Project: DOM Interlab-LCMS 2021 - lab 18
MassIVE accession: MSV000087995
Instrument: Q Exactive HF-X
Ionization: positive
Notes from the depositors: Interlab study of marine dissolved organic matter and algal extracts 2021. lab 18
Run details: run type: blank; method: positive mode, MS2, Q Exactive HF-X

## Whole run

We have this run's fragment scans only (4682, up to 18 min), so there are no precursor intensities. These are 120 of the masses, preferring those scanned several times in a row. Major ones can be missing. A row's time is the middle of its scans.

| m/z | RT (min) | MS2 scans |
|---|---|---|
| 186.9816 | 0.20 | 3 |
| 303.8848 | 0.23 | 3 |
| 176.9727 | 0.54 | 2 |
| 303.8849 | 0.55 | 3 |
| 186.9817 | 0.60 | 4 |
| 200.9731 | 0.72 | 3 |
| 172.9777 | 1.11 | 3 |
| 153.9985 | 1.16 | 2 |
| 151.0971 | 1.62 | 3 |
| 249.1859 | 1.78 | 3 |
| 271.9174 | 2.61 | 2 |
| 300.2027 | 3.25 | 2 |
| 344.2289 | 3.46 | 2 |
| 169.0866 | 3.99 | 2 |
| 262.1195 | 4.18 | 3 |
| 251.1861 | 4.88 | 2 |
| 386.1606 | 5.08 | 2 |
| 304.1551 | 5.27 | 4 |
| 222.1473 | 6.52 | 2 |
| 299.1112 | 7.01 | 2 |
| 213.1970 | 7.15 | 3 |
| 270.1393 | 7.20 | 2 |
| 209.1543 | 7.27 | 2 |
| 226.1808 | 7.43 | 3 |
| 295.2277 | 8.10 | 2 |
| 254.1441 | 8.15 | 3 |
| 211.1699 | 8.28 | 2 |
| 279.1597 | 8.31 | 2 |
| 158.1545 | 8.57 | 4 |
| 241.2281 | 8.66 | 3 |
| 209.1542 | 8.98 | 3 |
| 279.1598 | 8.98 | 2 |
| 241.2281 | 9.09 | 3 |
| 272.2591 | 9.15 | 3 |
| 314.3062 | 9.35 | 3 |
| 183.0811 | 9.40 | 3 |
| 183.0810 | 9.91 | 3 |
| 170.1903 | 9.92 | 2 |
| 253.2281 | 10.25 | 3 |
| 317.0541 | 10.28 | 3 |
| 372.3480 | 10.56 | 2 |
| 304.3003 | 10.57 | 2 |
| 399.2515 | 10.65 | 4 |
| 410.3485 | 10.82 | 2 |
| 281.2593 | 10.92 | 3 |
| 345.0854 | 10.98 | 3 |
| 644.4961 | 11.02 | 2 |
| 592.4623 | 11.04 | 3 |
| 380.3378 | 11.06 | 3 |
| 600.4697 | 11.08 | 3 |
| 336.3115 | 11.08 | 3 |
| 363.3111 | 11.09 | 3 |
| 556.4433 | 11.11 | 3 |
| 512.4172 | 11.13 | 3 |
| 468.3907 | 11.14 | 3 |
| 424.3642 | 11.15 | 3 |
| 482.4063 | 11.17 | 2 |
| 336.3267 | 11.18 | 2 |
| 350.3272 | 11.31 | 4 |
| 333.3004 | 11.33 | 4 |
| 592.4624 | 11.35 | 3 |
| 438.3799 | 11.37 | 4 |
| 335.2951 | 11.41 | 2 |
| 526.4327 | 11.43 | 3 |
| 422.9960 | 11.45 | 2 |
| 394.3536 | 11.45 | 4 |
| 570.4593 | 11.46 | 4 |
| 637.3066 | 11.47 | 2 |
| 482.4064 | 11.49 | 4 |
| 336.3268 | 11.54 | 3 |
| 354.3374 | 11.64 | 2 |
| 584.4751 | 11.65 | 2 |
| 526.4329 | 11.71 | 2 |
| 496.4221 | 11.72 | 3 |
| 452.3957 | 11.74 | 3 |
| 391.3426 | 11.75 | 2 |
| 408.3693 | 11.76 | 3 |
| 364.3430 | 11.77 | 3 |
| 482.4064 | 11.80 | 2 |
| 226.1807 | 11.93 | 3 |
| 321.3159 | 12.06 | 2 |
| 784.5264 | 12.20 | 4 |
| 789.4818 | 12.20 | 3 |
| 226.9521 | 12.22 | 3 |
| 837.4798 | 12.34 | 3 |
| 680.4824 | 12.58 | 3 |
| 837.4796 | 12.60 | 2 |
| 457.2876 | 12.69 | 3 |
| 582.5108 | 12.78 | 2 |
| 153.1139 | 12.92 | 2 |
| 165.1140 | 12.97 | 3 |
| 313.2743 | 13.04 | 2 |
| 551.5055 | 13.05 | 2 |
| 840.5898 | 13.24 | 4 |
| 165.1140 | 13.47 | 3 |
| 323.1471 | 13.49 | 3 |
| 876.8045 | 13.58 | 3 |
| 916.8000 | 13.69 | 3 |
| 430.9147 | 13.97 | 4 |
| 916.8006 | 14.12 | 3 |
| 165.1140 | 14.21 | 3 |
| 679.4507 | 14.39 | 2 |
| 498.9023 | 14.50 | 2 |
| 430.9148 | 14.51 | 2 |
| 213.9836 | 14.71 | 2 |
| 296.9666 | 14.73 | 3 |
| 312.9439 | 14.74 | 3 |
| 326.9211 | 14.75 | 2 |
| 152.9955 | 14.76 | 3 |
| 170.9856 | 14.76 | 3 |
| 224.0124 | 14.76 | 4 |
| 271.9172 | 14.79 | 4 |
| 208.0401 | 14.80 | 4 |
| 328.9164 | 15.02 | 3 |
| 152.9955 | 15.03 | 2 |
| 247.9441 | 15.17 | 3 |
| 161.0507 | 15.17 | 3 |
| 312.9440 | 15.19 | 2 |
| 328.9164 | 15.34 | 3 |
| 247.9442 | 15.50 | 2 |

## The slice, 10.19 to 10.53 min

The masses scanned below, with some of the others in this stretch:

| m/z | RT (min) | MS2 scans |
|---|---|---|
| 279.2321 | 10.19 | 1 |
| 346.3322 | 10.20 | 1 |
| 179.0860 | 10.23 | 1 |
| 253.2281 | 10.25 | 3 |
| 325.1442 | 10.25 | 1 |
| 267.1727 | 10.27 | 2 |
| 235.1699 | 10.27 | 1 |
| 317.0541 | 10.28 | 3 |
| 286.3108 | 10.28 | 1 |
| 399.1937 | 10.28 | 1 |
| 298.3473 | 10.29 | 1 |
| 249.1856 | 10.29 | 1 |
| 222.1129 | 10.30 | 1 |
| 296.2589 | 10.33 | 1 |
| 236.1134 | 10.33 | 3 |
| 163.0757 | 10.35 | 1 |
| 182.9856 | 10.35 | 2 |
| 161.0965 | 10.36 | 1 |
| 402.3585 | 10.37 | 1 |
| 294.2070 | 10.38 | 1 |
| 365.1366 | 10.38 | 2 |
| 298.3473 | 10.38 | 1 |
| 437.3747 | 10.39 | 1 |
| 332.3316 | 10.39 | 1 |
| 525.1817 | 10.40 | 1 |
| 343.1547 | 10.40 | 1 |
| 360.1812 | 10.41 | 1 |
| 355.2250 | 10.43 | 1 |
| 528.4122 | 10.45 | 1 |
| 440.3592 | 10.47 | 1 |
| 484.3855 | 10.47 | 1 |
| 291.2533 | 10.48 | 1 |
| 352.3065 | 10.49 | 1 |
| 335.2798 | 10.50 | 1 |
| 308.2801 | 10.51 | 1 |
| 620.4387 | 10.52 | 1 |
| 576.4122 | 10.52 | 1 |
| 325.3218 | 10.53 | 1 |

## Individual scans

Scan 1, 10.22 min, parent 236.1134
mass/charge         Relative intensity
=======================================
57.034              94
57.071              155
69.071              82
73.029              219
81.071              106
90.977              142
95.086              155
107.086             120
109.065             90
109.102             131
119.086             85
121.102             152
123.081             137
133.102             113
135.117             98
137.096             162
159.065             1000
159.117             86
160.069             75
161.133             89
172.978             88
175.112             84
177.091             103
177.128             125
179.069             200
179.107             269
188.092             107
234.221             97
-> Assigned product ions: 159.065 C7H11O4+, 95.086 C7H11+, 73.029 C3H5O2+, 57.071 C4H9+. Ion formula probably C9H18NO6+.

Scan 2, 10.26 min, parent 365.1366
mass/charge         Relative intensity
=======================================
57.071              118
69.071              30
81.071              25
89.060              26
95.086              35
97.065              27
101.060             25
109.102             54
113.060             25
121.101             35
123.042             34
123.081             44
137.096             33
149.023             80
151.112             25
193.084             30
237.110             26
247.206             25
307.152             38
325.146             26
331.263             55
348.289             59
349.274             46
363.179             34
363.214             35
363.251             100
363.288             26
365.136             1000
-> Fragments: 149.023 C8H5O3+, 57.071 C4H9+. Ion formula probably C20H22NaO5+.

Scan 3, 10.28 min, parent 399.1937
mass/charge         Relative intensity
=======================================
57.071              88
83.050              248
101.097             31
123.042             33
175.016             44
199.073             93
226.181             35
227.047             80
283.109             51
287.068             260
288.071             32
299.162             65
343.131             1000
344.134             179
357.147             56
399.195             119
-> Losses from the precursor: C4H8 to 343.131. Low-mass fragments fit 83.050 C5H7O+, 57.071 C4H9+. No formula scored well. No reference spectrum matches.

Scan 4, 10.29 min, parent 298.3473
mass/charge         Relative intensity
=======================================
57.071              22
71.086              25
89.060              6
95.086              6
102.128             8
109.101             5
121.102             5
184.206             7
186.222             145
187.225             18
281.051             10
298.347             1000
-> Fragments: 186.222 C12H28N+, 71.086 C5H11+. The ion is C20H44N+.

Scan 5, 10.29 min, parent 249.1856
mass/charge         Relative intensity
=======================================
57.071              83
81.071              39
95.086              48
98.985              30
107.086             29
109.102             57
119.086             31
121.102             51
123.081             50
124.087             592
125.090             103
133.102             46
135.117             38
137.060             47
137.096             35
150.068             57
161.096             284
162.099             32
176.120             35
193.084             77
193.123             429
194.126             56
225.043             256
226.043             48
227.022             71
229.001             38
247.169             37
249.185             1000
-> Losses from the precursor: C4H8 to 193.123. Assigned ions: 193.123 C12H17O2+, 161.096 C11H13O+, 109.102 C8H13+, 57.071 C4H9+. Ion formula probably C16H25O2+.

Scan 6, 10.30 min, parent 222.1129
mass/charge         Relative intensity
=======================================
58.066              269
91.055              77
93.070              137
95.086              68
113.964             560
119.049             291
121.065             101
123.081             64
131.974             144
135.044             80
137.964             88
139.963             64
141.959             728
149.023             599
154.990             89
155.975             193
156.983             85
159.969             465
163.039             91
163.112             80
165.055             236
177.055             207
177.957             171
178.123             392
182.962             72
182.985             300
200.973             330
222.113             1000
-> Losses from the precursor: CO2 to 178.123, C2H7N to 177.055, C3H9N to 163.039, C5H7NO3 to 93.070. Ion formula probably C12H16NO3+. This spectrum alone may not be enough to confirm it.

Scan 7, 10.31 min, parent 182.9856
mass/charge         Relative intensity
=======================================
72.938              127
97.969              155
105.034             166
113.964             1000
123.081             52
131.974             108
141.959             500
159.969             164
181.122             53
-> Likely inorganic or metal-containing ion.

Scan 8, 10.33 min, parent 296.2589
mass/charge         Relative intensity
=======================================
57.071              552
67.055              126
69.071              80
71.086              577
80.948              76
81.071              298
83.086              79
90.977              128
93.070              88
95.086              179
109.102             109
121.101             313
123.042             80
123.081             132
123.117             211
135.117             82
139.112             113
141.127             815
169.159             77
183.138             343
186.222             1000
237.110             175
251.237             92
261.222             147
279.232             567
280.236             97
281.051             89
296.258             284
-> Assigned product ions: 186.222 C12H28N+, 141.127 C9H17O+. The ion is C18H34NO2+.

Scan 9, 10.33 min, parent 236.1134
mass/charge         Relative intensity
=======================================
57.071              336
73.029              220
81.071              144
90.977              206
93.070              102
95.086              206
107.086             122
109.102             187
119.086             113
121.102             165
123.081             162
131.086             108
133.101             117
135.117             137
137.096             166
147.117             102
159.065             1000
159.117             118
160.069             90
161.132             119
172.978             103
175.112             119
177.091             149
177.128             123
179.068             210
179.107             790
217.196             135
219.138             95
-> Peaks explained: 159.065 C7H11O4+, 57.071 C4H9+. Ion formula probably C9H18NO6+.

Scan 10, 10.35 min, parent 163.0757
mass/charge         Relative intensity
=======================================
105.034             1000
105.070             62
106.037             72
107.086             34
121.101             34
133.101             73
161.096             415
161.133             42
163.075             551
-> Fragments: 105.070 C8H9+, 105.034 C7H5O+. The ion is C10H11O2+. May be an in-source fragment.

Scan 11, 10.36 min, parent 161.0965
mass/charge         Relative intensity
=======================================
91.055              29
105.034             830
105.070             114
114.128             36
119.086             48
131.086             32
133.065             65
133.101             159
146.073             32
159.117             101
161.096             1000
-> Assigned ions: 133.101 C10H13+, 105.070 C8H9+, 105.034 C7H5O+. The ion is C11H13O+.

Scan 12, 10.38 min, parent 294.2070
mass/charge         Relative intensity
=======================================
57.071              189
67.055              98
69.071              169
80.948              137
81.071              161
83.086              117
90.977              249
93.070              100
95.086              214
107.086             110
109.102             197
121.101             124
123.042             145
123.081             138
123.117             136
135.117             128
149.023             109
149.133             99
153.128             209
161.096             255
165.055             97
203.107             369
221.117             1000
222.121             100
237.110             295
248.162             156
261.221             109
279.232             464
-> Fragments: 221.117 C13H17O3+, 161.096 C11H13O+, 95.086 C7H11+. The ion is C17H28NO3+.

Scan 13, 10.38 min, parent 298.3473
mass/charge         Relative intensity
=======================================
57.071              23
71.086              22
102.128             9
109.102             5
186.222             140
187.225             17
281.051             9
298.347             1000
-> Fragments: 186.222 C12H28N+, 57.071 C4H9+. The ion is C20H44N+. Class: Organonitrogen compounds.

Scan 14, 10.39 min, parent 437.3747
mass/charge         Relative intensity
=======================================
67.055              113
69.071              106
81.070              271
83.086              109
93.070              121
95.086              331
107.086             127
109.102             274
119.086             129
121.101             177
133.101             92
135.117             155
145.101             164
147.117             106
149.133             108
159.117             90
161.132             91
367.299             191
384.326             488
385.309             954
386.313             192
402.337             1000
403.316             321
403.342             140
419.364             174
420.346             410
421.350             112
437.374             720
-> Losses from the precursor: H2O to 419.364, H2O + NH3 to 402.337. Low-mass fragments fit 145.101 C11H13+, 121.101 C9H13+, 109.102 C8H13+, 95.086 C7H11+, 81.070 C6H9+. No formula scored well. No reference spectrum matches.

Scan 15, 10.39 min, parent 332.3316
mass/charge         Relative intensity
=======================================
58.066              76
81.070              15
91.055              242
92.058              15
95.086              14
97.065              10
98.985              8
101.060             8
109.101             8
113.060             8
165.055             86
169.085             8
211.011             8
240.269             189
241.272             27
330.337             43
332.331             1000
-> Peaks explained: 240.269 C16H34N+, 91.055 C7H7+, 81.070 C6H9+, 58.066 C3H8N+. Benzyl-dimethyl-tetradecylammonium, CCCCCCCCCCCCCC[N+](C)(C)Cc1ccccc1 or a close isomer (C23H42N, [M]+).

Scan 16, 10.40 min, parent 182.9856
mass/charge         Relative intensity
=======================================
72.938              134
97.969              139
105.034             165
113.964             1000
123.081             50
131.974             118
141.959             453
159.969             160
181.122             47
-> Likely inorganic or metal-containing ion.

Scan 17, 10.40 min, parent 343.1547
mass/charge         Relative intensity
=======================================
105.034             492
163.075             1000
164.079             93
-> Fragments: 163.075 C10H11O2+, 105.034 C7H5O+. [M+H]+ of C20H22O5; best candidate, uncertain: Di(propylene glycol) dibenzoate, CC(COCC(C)OC(=O)c1ccccc1)OC(=O)c1ccccc1.
Ranked candidates for C20H22O5 [M+H]+: Di(propylene glycol) dibenzoate, CC(COCC(C)OC(=O)c1ccccc1)OC(=O)c1ccccc1, p=60%; 2-(2-benzoyloxypropoxy)propyl benzoate, CC(COC(=O)c1ccccc1)OCC(C)OC(=O)c1ccccc1, p=11%; 3-(3-benzoyloxypropoxy)propyl benzoate, O=C(OCCCOCCCOC(=O)c1ccccc1)c1ccccc1, p=10%; 2-(1-benzoyloxypropan-2-yloxy)propyl benzoate, CC(COC(=O)c1ccccc1)OC(C)COC(=O)c1ccccc1, p=9%; not listed, p=10%

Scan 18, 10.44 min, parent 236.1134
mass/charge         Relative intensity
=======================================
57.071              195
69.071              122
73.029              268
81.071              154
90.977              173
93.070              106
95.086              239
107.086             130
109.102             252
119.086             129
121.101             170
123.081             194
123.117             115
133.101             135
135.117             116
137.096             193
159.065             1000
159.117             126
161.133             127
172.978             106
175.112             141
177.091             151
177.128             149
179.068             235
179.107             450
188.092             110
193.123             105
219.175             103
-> Fragments: 159.065 C7H11O4+, 109.102 C8H13+, 95.086 C7H11+, 73.029 C3H5O2+. Ion formula probably C9H18NO6+.
Ranked candidates for C9H14O6 [M+NH4]+: triacetin, CC(=O)OCC(COC(C)=O)OC(C)=O, p=34%; not listed, p=66%

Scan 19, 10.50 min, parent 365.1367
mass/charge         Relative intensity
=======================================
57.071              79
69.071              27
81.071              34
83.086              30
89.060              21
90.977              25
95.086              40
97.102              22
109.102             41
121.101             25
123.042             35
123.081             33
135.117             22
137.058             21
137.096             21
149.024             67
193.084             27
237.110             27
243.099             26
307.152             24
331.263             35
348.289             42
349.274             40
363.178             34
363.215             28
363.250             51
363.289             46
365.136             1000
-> Appears at about the same time as scan 17, and together they fit one molecule, C20H22O5, as [M+H]+ there and [M+Na]+ here. That would make the ion C20H22NaO5+.

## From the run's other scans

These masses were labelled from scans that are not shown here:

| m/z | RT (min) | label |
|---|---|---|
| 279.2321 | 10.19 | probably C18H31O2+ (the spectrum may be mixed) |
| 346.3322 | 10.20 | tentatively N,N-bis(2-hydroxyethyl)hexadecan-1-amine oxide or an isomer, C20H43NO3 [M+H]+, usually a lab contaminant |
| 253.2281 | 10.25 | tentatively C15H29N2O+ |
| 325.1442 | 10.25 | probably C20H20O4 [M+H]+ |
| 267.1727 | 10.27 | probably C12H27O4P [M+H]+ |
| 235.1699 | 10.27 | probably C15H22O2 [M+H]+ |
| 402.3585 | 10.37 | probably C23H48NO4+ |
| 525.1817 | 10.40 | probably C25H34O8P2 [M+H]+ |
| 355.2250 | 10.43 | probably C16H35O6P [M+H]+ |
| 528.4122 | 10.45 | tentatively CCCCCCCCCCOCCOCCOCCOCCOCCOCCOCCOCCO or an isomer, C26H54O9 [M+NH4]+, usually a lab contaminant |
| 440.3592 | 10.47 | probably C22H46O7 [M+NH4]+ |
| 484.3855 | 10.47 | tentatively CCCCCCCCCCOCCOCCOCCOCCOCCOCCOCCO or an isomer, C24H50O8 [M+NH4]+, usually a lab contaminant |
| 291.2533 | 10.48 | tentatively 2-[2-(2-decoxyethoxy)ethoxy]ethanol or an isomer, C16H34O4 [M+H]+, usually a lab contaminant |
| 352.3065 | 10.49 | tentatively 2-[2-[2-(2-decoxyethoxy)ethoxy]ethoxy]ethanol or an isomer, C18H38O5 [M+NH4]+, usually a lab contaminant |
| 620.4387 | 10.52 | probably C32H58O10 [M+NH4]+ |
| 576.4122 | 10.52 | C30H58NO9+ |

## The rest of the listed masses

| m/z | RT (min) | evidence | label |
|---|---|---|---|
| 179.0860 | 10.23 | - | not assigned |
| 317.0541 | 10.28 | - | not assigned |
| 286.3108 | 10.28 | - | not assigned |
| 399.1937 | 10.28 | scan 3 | not assigned |
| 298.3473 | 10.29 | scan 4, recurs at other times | C20H44N+ (perhaps background, or a peak's tail) |
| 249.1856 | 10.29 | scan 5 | tentatively C16H25O2+ |
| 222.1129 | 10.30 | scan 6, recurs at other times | tentatively C12H16NO3+ (perhaps background, or a peak's tail) |
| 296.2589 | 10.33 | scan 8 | C18H34NO2+ |
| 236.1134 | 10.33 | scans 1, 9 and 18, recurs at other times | tentatively C9H18NO6+ (perhaps background, or a peak's tail) |
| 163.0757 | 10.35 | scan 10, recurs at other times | C10H11O2+ (perhaps background, or a peak's tail) |
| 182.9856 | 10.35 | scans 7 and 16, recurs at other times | probably an inorganic or metal-containing ion (perhaps background, or a peak's tail) |
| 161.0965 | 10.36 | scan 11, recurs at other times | C11H13O+ (perhaps background, or a peak's tail) |
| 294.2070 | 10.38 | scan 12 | C17H28NO3+ |
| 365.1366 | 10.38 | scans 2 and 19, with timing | probably [M+Na]+ of the molecule that gives 343.1547 (tentatively Di(propylene glycol) dibenzoate), usually a lab contaminant |
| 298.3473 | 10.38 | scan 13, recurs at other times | C20H44N+ (perhaps background, or a peak's tail) |
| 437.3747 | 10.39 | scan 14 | not assigned |
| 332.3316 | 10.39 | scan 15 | Benzyl-dimethyl-tetradecylammonium or an isomer, C23H42N [M]+, usually a lab contaminant |
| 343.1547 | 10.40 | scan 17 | tentatively Di(propylene glycol) dibenzoate, C20H22O5 [M+H]+, usually a lab contaminant |
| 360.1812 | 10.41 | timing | probably [M+NH4]+ of the molecule that gives 343.1547 (tentatively Di(propylene glycol) dibenzoate), usually a lab contaminant |
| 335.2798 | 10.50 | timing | probably [M+H]+ of the molecule that gives 352.3065 (C18H38O5), usually a lab contaminant |
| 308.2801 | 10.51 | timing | probably [M+NH4]+ of the molecule that gives 291.2533 (tentatively 2-[2-(2-decoxyethoxy)ethoxy]ethanol or an isomer), usually a lab contaminant |
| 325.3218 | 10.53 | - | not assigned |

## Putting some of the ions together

- At 10.40 min, 3 masses probably come from one molecule, tentatively Di(propylene glycol) dibenzoate (C20H22O5), usually a lab contaminant: 343.1547 [M+H]+, 365.1366 [M+Na]+ and 360.1812 [M+NH4]+.
- At 10.48 min, 2 masses probably come from one molecule, tentatively 2-[2-(2-decoxyethoxy)ethoxy]ethanol or an isomer (C16H34O4), usually a lab contaminant: 291.2533 [M+H]+ and 308.2801 [M+NH4]+.
- At 10.49 min, 2 masses probably come from one molecule, tentatively 2-[2-[2-(2-decoxyethoxy)ethoxy]ethoxy]ethanol or an isomer (C18H38O5), usually a lab contaminant: 352.3065 [M+NH4]+ and 335.2798 [M+H]+.